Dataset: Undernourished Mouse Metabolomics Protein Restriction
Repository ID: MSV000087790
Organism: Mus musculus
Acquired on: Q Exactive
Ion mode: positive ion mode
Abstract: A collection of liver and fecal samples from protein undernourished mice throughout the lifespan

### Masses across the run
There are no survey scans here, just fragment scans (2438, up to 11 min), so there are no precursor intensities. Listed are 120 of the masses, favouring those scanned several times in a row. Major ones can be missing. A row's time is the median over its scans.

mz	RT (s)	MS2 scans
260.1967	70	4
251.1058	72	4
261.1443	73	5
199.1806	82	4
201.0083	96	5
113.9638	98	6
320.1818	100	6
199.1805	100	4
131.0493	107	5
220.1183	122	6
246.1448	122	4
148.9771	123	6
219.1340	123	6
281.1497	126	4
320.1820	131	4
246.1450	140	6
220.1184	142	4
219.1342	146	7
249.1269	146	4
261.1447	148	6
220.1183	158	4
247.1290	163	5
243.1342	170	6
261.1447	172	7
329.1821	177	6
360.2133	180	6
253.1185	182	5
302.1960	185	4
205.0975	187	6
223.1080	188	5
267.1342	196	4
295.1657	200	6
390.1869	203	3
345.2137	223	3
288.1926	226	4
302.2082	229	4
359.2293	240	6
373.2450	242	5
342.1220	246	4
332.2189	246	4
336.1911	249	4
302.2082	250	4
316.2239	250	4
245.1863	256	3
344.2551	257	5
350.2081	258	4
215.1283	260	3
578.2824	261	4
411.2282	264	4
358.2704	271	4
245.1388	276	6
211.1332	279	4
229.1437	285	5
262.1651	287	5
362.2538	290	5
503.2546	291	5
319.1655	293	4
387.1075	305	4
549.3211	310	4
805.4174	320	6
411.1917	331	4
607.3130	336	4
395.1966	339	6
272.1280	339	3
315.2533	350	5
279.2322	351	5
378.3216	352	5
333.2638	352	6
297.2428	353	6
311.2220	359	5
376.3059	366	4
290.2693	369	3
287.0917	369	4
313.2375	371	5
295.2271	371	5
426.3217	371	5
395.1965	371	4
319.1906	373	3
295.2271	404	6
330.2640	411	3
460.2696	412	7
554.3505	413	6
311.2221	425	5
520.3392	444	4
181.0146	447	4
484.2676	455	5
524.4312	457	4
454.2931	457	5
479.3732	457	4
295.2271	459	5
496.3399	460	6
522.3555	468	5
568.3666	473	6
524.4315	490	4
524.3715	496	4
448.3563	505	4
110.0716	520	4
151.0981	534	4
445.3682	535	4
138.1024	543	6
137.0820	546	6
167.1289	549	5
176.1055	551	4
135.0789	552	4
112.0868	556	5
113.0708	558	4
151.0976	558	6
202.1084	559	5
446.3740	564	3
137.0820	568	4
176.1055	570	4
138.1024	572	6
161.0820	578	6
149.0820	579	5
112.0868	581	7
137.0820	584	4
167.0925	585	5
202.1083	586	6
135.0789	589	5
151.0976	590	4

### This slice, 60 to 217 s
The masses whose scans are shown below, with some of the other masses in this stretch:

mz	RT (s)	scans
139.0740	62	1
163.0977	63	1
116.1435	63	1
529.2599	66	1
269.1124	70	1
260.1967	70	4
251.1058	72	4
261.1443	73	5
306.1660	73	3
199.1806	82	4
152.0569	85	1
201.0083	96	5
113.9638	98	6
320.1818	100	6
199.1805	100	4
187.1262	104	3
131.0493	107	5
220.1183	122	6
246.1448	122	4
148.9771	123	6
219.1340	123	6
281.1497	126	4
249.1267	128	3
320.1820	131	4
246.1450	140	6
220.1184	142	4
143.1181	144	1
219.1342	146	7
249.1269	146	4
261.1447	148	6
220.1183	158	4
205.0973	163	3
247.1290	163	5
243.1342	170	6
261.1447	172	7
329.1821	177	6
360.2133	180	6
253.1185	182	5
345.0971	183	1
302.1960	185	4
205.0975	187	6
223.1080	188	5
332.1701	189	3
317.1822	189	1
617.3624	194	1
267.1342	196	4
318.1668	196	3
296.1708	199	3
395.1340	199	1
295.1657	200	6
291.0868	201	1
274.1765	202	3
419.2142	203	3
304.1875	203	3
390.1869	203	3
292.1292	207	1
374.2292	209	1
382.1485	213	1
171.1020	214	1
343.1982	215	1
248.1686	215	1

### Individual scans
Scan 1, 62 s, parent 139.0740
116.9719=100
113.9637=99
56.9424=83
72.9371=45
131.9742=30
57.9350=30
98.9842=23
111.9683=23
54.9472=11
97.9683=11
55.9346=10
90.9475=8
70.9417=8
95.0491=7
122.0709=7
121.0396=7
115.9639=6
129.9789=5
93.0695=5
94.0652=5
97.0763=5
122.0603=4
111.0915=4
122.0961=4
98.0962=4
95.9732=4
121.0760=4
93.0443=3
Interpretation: Reads as inorganic or metal-containing ion.

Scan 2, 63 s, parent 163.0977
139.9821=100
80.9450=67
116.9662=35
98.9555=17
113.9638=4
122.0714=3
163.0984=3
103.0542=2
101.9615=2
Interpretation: Ion formula C8H11N4+; adduct and structure open. This scan alone may not settle the call. Much of the strong signal is not assigned to this ion.

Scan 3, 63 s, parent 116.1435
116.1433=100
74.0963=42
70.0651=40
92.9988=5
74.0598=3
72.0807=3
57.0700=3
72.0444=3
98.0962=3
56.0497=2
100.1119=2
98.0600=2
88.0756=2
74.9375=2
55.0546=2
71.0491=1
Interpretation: C7H18N+; most likely C7H17N as [M+H]+. No structure assigned.

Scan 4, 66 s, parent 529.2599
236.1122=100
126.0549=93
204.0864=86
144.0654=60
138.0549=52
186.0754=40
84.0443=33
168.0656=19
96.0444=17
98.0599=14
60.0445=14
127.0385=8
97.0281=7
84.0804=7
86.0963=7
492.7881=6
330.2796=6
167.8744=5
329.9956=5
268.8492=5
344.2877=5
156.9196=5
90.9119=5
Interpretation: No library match. Tentative formulas, best first: C21H41N2O13+, score 0.18. Small ions: 168.0656 C8H10NO3+, 144.0654 C6H10NO3+, 138.0549 C7H8NO2+, 126.0549 C6H8NO2+, 84.0443 C4H6NO+. Often a marker: 84.0443 (glutamate or glutamine fragment); isomers are possible.

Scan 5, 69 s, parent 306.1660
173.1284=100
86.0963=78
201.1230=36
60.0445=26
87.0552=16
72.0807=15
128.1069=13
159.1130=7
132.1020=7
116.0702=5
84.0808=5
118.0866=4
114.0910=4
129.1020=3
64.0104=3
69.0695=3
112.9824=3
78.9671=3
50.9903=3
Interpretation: Assigned product ions: 201.1230 C9H17N2O3+, 173.1284 C8H17N2O2+, 87.0552 C3H7N2O+, 86.0963 C5H12N+, 72.0807 C4H10N+, 60.0445 C2H6NO+. C12H24N3O6+; most likely C12H23N3O6 as [M+H]+. No structure assigned. Class: Polypeptides.
Possible structures for C12H23N3O6 [M+H]+ (probability):
- Ser-Leu-Ser, CC(C)CC(NC(=O)C(N)CO)C(=O)NC(CO)C(=O)O (0.16)
- Ser-Ile-Ser, CCC(C)C(NC(=O)C(N)CO)C(=O)NC(CO)C(=O)O (0.04)
- none of these (0.80)

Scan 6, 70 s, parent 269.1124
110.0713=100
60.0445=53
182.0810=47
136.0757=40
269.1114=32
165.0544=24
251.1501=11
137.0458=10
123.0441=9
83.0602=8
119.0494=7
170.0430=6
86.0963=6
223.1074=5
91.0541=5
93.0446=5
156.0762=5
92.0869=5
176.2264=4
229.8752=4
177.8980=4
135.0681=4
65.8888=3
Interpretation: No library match. No confident formula. Small ions: 137.0458 C5H5N4O+, 136.0757 C8H10NO+, 123.0441 C7H7O2+, 110.0713 C5H8N3+, 60.0445 C2H6NO+. Often a marker: 136.0757 (tyrosine immonium), 110.0713 (histidine immonium); isomers are possible.

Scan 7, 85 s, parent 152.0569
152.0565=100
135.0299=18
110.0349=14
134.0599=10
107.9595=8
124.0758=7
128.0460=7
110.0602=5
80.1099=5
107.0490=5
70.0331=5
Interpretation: Assigned product ions: 135.0299 C5H3N4O+, 110.0349 C4H4N3O+. Ion formula C5H6N5O+; adduct and structure open.

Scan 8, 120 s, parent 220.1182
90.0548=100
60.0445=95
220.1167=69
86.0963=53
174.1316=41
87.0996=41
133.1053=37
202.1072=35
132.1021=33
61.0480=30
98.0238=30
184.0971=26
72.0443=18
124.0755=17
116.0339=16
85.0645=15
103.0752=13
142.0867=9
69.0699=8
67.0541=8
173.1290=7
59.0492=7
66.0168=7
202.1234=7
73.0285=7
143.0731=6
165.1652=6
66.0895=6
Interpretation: Peaks explained: 90.0548 C3H8NO2+, 86.0963 C5H12N+, 60.0445 C2H6NO+. [M+H]+ of C9H17NO5, probably pantothenic acid, CC(C)(CO)C(O)C(=O)NCCC(=O)O.
Possible structures for C9H17NO5 [M+H]+ (probability):
- pantothenic acid, CC(C)(CO)C(O)C(=O)NCCC(=O)O (0.85)
- none of these (0.15)

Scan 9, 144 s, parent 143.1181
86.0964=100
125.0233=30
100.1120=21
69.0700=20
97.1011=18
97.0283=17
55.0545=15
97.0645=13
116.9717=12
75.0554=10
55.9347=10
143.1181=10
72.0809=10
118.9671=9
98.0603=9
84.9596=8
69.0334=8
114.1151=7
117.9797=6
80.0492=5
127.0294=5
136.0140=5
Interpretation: Fragment formulas: 100.1120 C6H14N+, 97.0645 C6H9O+, 86.0964 C5H12N+, 75.0554 C2H7N2O+, 69.0700 C5H9+, 55.0545 C4H7+. C7H15N2O+; most likely C7H14N2O as [M+H]+. No structure assigned.

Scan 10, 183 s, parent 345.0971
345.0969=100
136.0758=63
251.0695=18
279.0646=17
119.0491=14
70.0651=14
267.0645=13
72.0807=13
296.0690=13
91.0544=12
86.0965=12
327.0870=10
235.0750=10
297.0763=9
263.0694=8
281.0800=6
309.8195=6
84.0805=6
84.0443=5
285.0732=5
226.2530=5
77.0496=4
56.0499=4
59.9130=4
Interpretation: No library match. No confident formula. Precursor loses H2O to 327.0870. Small ions: 136.0758 C8H10NO+, 91.0544 C7H7+, 86.0965 C5H12N+, 72.0807 C4H10N+, 70.0651 C4H8N+. Often a marker: 136.0758 (tyrosine immonium), 91.0544 (benzyl or tropylium), 86.0965 (leucine or isoleucine immonium); isomers are possible.

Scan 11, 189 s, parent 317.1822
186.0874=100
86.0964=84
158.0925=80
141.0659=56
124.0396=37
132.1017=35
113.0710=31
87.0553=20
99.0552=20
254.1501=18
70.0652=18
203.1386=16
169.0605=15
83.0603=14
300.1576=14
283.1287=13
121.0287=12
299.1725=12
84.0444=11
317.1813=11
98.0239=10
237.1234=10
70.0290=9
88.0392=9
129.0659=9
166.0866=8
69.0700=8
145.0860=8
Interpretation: Fragment formulas: 186.0874 C7H12N3O3+, 158.0925 C6H12N3O2+, 86.0964 C5H12N+. Tentatively Asn-Ala-Ile, CCC(C)C(NC(=O)C(C)NC(=O)C(N)CC(N)=O)C(=O)O or a related isomer (C13H24N4O5, [M+H]+). Class: Polypeptides.
Possible structures for C13H24N4O5 [M+H]+ (probability):
- Asn-Ala-Ile, CCC(C)C(NC(=O)C(C)NC(=O)C(N)CC(N)=O)C(=O)O (0.40)
- Asn-Ala-Leu, CC(C)CC(NC(=O)C(C)NC(=O)C(N)CC(N)=O)C(=O)O (0.09)
- none of these (0.51)

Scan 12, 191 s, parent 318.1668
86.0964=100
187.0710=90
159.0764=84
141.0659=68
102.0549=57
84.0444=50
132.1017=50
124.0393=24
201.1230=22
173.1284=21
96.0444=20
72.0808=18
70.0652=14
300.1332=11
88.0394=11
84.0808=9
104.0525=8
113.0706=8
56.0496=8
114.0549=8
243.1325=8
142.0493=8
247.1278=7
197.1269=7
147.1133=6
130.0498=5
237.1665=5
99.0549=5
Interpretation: Fragments: 187.0710 C7H11N2O4+, 159.0764 C6H11N2O3+, 86.0964 C5H12N+. Tentatively Gly-Glu-Leu, CC(C)CC(NC(=O)C(CCC(=O)O)NC(=O)CN)C(=O)O or a related isomer (C13H23N3O6, [M+H]+). Class: Carboxylic acids and derivatives.
Possible structures for C13H23N3O6 [M+H]+ (probability):
- Gly-Glu-Leu, CC(C)CC(NC(=O)C(CCC(=O)O)NC(=O)CN)C(=O)O (0.33)
- Gly-Glu-Ile, CCC(C)C(NC(=O)C(CCC(=O)O)NC(=O)CN)C(=O)O (0.09)
- none of these (0.58)

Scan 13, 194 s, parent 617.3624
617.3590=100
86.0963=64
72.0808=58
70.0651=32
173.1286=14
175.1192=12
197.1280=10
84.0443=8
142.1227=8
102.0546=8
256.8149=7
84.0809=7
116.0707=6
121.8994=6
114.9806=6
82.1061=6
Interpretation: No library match. No confident formula. Small ions: 173.1286 C8H17N2O2+, 86.0963 C5H12N+, 84.0443 C4H6NO+, 72.0808 C4H10N+, 70.0651 C4H8N+. Often a marker: 86.0963 (leucine or isoleucine immonium), 70.0651 (proline immonium); isomers are possible.

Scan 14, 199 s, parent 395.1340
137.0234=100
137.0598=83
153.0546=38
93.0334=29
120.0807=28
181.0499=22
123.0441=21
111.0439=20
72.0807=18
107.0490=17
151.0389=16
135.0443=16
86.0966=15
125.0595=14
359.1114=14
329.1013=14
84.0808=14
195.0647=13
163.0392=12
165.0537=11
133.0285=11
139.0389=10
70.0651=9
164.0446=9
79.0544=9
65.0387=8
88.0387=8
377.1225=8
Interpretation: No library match. No confident formula. Precursor loses 2 H2O to 359.1114. Small ions: 153.0546 C8H9O3+, 123.0441 C7H7O2+, 120.0807 C8H10N+, 111.0439 C6H7O2+, 93.0334 C6H5O+. Often a marker: 120.0807 (phenylalanine immonium); isomers are possible.

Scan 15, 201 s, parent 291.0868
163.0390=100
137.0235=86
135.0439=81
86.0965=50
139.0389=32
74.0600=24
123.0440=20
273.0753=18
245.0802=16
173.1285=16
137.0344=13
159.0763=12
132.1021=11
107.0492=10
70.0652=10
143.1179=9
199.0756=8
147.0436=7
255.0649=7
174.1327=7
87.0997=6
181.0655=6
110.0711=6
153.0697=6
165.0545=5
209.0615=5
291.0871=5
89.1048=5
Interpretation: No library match. No confident formula. Precursor loses H2O to 273.0753, CH2O2 to 245.0802. Small ions: 159.0763 C6H11N2O3+, 139.0389 C7H7O3+, 123.0440 C7H7O2+, 86.0965 C5H12N+, 74.0600 C3H8NO+. Often a marker: 86.0965 (leucine or isoleucine immonium); isomers are possible.

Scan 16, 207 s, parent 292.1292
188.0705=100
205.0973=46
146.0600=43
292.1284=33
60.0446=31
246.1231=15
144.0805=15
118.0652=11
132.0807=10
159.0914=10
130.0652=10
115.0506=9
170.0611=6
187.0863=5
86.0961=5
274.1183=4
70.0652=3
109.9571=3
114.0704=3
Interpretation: Assigned ions: 205.0973 C11H13N2O2+, 188.0705 C11H10NO2+, 146.0600 C9H8NO+, 60.0446 C2H6NO+. [M+H]+ of C14H17N3O4; probably NC(CO)C(=O)NC(Cc1c[nH]c2ccccc12)C(=O)O or a near isomer. Class: Carboxylic acids and derivatives.

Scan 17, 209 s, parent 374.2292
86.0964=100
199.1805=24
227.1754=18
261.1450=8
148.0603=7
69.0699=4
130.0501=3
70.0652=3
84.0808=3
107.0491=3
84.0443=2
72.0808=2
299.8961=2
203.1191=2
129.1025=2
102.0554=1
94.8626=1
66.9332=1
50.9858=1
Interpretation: Peaks explained: 261.1450 C11H21N2O5+, 227.1754 C12H23N2O2+, 199.1805 C11H23N2O+, 148.0603 C5H10NO4+, 86.0964 C5H12N+. Tentatively Ile-Ile-Glu, CCC(C)C(N)C(=O)NC(C(=O)NC(CCC(=O)O)C(=O)O)C(C)CC or a related isomer (C17H31N3O6, [M+H]+).
Possible structures for C17H31N3O6 [M+H]+ (probability):
- Ile-Ile-Glu, CCC(C)C(N)C(=O)NC(C(=O)NC(CCC(=O)O)C(=O)O)C(C)CC (0.17)
- Leu-Leu-Glu, CC(C)CC(N)C(=O)NC(CC(C)C)C(=O)NC(CCC(=O)O)C(=O)O (0.10)
- Ile-Leu-Glu, CCC(C)C(N)C(=O)NC(CC(C)C)C(=O)NC(CCC(=O)O)C(=O)O (0.07)
- Leu-Ile-Glu, CCC(C)C(NC(=O)C(N)CC(C)C)C(=O)NC(CCC(=O)O)C(=O)O (0.05)
- none of these (0.61)

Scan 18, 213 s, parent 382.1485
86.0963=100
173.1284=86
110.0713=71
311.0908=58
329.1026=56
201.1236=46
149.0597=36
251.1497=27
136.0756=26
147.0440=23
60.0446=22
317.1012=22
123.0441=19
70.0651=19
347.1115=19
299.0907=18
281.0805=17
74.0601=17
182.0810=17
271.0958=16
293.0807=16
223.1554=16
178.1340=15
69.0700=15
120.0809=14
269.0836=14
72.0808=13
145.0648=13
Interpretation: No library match. No confident formula. Precursor loses H2O + NH3 to 347.1115. Small ions: 173.1284 C8H17N2O2+, 136.0756 C8H10NO+, 110.0713 C5H8N3+, 86.0963 C5H12N+, 60.0446 C2H6NO+. Often a marker: 136.0756 (tyrosine immonium), 110.0713 (histidine immonium), 86.0963 (leucine or isoleucine immonium); isomers are possible.

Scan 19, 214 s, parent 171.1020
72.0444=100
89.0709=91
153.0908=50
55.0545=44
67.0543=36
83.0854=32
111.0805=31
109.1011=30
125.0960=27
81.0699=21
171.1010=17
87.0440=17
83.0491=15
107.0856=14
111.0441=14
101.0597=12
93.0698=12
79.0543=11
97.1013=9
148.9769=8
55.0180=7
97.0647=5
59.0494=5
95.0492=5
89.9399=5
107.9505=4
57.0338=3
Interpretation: Assigned product ions: 153.0908 C9H13O2+, 111.0805 C7H11O+, 109.1011 C8H13+, 83.0854 C6H11+, 67.0543 C5H7+, 55.0545 C4H7+. C9H15O3+; most likely C9H14O3 as [M+H]+. No structure assigned.

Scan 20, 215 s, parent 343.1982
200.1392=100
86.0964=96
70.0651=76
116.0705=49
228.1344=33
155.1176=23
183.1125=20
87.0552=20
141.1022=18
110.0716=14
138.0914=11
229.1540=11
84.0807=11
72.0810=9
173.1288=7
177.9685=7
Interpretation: Fragment formulas: 228.1344 C10H18N3O3+, 200.1392 C9H18N3O2+, 155.1176 C8H15N2O+, 116.0705 C5H10NO2+, 86.0964 C5H12N+, 70.0651 C4H8N+. C15H27N4O5+; most likely C15H26N4O5 as [M+H]+. No structure assigned. Class: Carboxylic acids and derivatives.
Possible structures for C15H26N4O5 [M+H]+ (probability):
- Asn-Ile-Pro, CCC(C)C(NC(=O)C(N)CC(N)=O)C(=O)N1CCCC1C(=O)O (0.27)
- Asn-Leu-Pro, CC(C)CC(NC(=O)C(N)CC(N)=O)C(=O)N1CCCC1C(=O)O (0.09)
- none of these (0.64)

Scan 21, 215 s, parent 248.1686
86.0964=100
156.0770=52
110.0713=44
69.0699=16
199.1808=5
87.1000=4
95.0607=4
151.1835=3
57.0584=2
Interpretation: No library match. No confident formula. Small ions: 86.0964 C5H12N+, 69.0699 C5H9+. Often a marker: 86.0964 (leucine or isoleucine immonium); isomers are possible.

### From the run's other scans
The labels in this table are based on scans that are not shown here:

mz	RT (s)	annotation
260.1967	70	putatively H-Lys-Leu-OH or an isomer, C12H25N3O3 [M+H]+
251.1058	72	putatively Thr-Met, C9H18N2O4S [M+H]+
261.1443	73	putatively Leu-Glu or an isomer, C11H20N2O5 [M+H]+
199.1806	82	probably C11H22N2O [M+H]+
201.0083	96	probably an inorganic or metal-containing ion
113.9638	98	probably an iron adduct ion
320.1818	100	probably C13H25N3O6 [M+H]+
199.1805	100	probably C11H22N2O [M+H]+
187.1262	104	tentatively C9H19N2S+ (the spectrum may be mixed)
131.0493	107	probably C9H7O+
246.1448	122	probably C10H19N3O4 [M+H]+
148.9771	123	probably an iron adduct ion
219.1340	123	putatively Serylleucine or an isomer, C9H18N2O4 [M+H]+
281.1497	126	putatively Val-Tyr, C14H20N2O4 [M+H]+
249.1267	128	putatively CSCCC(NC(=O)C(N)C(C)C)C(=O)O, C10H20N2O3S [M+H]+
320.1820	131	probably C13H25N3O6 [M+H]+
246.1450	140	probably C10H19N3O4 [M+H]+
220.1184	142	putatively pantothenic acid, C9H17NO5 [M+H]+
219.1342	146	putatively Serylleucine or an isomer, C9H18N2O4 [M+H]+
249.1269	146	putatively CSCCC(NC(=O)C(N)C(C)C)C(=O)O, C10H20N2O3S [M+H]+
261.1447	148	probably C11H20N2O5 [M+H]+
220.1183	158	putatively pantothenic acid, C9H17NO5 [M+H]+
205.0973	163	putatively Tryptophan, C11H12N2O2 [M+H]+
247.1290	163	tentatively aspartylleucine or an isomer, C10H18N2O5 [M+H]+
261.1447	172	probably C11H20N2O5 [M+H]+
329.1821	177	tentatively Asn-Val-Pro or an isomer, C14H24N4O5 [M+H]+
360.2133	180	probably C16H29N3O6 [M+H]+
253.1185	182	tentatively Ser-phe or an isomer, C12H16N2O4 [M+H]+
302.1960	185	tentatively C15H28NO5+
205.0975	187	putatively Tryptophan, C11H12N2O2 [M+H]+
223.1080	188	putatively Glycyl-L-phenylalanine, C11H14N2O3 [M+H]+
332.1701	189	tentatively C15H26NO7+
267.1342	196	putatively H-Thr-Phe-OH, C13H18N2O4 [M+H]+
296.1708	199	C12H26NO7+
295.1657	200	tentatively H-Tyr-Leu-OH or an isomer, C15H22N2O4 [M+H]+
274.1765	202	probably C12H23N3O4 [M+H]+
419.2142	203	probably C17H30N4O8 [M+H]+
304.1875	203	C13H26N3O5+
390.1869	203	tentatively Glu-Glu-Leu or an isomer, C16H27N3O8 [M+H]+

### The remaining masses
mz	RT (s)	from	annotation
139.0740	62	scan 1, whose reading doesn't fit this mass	unknown
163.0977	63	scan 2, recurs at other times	probably C8H11N4+ (the spectrum may be mixed) (perhaps background, or a peak's tail)
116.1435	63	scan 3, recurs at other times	probably C7H17N [M+H]+ (perhaps background, or a peak's tail)
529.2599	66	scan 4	unknown
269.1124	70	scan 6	unknown
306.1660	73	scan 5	probably C12H23N3O6 [M+H]+
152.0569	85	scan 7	probably C5H6N5O+
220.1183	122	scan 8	likely pantothenic acid, C9H17NO5 [M+H]+
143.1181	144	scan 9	probably C7H14N2O [M+H]+
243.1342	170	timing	probably [M+H-H2O]+ of the molecule that gives 261.1447 (C11H20N2O5)
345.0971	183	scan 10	unknown
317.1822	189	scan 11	tentatively Asn-Ala-Ile or an isomer, C13H24N4O5 [M+H]+
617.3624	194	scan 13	unknown
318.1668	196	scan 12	tentatively Gly-Glu-Leu or an isomer, C13H23N3O6 [M+H]+
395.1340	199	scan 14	unknown
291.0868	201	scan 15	unknown
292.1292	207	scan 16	likely NC(CO)C(=O)NC(Cc1c[nH]c2ccccc12)C(=O)O or an isomer, C14H17N3O4 [M+H]+
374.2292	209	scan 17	tentatively Ile-Ile-Glu or an isomer, C17H31N3O6 [M+H]+
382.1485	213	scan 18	unknown
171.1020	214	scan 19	probably C9H14O3 [M+H]+
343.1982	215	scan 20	probably C15H26N4O5 [M+H]+
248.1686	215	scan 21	unknown

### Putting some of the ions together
- At 172 s, 2 masses probably come from one molecule, C11H20N2O5: 261.1447 [M+H]+ and 243.1342 [M+H-H2O]+.